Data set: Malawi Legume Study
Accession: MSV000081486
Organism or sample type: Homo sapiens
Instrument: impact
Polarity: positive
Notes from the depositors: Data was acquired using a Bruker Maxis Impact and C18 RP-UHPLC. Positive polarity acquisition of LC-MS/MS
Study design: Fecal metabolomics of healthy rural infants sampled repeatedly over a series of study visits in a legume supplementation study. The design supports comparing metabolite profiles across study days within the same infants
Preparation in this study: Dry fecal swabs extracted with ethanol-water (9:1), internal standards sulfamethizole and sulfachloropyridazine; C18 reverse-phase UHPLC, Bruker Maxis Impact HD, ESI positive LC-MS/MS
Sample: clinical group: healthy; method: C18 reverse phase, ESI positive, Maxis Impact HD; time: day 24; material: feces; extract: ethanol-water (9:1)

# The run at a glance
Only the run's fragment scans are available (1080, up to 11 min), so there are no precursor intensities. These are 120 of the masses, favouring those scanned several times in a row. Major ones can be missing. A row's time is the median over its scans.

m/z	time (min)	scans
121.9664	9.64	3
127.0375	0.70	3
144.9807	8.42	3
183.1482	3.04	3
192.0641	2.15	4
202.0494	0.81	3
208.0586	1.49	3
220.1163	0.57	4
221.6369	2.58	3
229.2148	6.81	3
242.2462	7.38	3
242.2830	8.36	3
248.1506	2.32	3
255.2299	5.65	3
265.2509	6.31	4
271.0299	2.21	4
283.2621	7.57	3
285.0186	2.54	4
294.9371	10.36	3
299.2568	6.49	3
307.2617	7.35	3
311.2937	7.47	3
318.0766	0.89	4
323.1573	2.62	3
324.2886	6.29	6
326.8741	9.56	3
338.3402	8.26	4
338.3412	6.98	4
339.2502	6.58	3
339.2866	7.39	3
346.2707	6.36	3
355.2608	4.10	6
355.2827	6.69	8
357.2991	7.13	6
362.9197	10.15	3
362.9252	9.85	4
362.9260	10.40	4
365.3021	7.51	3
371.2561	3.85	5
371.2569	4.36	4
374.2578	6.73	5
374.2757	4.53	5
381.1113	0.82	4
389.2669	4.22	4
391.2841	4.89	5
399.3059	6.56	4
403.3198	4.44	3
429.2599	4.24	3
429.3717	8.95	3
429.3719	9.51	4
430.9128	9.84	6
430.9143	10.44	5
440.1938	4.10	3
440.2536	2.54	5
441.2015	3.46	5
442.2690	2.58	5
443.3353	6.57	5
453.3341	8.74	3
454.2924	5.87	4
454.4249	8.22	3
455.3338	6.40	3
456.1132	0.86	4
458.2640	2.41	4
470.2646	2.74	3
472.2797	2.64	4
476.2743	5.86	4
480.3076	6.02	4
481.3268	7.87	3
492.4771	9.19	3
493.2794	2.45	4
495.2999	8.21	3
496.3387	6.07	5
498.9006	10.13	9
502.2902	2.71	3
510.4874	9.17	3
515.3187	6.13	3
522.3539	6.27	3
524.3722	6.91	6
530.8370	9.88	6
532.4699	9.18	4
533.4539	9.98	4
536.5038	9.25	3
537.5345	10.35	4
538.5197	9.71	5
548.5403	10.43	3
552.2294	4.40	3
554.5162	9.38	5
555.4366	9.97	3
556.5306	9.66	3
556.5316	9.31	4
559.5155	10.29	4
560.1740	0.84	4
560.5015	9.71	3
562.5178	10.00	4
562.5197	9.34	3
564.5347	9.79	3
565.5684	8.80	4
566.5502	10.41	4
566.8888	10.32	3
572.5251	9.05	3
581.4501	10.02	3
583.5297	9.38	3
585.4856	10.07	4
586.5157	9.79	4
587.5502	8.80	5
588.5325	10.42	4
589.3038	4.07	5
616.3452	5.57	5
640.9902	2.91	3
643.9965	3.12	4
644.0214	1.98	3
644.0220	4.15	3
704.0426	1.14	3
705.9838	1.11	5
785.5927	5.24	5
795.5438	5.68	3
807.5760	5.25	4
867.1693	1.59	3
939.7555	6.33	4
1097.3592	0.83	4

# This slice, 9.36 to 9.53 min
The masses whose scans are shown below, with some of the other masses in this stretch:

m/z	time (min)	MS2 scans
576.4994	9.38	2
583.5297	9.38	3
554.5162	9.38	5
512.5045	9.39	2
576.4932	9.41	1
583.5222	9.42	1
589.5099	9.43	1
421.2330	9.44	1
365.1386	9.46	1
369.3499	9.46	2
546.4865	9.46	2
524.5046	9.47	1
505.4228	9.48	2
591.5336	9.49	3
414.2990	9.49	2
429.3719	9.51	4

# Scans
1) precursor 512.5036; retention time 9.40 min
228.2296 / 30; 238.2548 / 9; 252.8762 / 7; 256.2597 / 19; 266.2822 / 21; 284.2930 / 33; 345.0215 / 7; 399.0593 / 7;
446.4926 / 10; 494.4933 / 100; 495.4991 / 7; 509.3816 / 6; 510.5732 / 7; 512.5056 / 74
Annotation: Fragment formulas: 494.4933 C32H64NO2+, 284.2930 C18H38NO+, 266.2822 C18H36N+, 228.2296 C14H30NO+. Probably Cer 32:0;O2, C32H65NO3, as [M+H]+. Confidence 0.74.

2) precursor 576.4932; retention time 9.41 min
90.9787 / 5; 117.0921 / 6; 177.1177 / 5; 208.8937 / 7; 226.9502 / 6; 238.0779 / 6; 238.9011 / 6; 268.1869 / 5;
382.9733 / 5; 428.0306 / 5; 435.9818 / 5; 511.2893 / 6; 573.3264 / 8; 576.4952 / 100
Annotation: Ion formula C34H67NNaO4+; adduct and structure open. Another ion of the same compound would help confirm this.

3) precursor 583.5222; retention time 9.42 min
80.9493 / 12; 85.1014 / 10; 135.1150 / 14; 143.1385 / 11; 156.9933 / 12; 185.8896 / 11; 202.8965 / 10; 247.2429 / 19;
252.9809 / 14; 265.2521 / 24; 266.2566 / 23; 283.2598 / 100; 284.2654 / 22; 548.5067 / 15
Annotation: Ion formula C36H71O5+; adduct and structure open. This scan alone may not settle the call. Confidence 0.95.
Chance of each structure for C36H70O5 [M+H]+:
  12-(12-hydroxyoctadecanoyloxy)octadecanoic acid, CCCCCCC(O)CCCCCCCCCCC(=O)OC(CCCCCC)CCCCCCCCCCC(=O)O 12%
  12-(7-hydroxyoctadecanoyloxy)octadecanoic acid, CCCCCCCCCCCC(O)CCCCCC(=O)OC(CCCCCC)CCCCCCCCCCC(=O)O 8%
  2-(2-hexadecanoyloxyethoxy)ethyl hexadecanoate, CCCCCCCCCCCCCCCC(=O)OCCOCCOC(=O)CCCCCCCCCCCCCCC 3%
  none of these 77%

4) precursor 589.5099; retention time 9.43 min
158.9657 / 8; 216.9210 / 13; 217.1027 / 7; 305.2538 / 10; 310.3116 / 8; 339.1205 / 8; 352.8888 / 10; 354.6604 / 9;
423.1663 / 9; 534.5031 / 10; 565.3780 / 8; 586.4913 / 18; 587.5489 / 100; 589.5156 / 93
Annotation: Ion formula probably C36H70NaO4+. Another ion of the same compound would help confirm this.

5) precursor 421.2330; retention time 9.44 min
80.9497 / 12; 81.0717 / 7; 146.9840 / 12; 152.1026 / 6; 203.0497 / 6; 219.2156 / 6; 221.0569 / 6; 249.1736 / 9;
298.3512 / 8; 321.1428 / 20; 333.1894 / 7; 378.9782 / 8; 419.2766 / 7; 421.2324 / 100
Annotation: Fragments: 321.1428 C12H27NaO6P+, 146.9840 C4H4O4P+. [M+Na]+ of C18H39O7P; best candidate, uncertain: Tri(butoxyethyl)phosphate, CCCCOCCOP(=O)(OCCOCCCC)OCCOCCCC.

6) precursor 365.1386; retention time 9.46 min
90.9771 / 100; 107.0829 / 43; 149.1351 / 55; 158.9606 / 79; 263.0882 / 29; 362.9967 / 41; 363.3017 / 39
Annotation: Ion formula probably C20H22NaO5+. This scan alone may not settle the call.

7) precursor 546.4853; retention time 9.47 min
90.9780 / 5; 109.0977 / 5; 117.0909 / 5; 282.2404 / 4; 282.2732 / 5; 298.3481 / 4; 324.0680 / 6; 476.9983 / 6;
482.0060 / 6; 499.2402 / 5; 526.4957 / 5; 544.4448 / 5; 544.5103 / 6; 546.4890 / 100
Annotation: Ion formula probably C33H65NNaO3+. Another ion of the same compound would help confirm this.

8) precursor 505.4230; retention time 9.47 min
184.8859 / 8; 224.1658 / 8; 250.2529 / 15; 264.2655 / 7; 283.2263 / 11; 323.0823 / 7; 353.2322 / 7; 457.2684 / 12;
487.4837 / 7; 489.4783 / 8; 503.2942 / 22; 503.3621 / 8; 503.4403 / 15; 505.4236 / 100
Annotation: Ion formula C30H58NaO4+; adduct and structure open. Another ion of the same compound would help confirm this.

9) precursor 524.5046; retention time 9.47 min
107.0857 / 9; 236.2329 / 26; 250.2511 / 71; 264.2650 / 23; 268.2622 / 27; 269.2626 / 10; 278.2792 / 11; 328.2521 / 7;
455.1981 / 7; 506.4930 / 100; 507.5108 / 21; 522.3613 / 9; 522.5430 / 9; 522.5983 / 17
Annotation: Peaks explained: 506.4930 C33H64NO2+, 268.2622 C17H34NO+, 250.2511 C17H32N+. C33H66NO3+; most likely C33H65NO3 as [M+H]+. No structure assigned. Confidence 0.87.

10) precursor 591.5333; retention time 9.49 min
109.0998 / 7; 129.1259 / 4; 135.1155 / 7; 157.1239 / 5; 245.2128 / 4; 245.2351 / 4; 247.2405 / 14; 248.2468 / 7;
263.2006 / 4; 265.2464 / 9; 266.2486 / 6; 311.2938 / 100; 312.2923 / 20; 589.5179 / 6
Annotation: Ion formula C38H71O4+; adduct and structure open. This scan alone may not settle the call. Confidence 0.95.

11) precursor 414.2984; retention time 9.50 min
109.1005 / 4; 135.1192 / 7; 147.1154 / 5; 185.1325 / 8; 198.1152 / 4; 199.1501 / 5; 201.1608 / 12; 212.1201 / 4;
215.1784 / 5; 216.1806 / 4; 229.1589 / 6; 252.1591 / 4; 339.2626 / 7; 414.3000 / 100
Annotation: Assigned ions: 229.1589 C16H21O+, 201.1608 C15H21+, 185.1325 C14H17+. Ion formula probably C26H40NO3+. Confidence 0.80.

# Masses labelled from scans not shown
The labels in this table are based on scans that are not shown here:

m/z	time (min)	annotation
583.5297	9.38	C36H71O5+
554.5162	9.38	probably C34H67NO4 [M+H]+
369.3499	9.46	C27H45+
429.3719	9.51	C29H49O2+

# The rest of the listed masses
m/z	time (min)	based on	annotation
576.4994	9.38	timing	probably [M+Na]+ of the molecule that gives 554.5162 (C34H67NO4)
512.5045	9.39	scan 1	likely Cer 32:0;O2, C32H65NO3 [M+H]+
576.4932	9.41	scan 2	probably C34H67NNaO4+
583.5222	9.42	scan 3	probably C36H71O5+
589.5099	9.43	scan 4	tentatively C36H70NaO4+
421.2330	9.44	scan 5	tentatively Tri(butoxyethyl)phosphate, C18H39O7P [M+Na]+, usually a lab contaminant
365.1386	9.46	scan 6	tentatively C20H22NaO5+
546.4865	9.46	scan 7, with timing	probably [M+Na]+ of the molecule that gives 524.5046 (C33H65NO3)
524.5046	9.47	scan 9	probably C33H65NO3 [M+H]+
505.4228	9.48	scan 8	probably C30H58NaO4+
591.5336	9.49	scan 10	probably C38H71O4+
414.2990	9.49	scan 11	tentatively C26H40NO3+

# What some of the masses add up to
- At 9.38 min, 2 masses probably come from one molecule, C34H67NO4: 554.5162 [M+H]+ and 576.4994 [M+Na]+.
- At 9.47 min, 2 masses probably come from one molecule, C33H65NO3: 524.5046 [M+H]+ and 546.4865 [M+Na]+.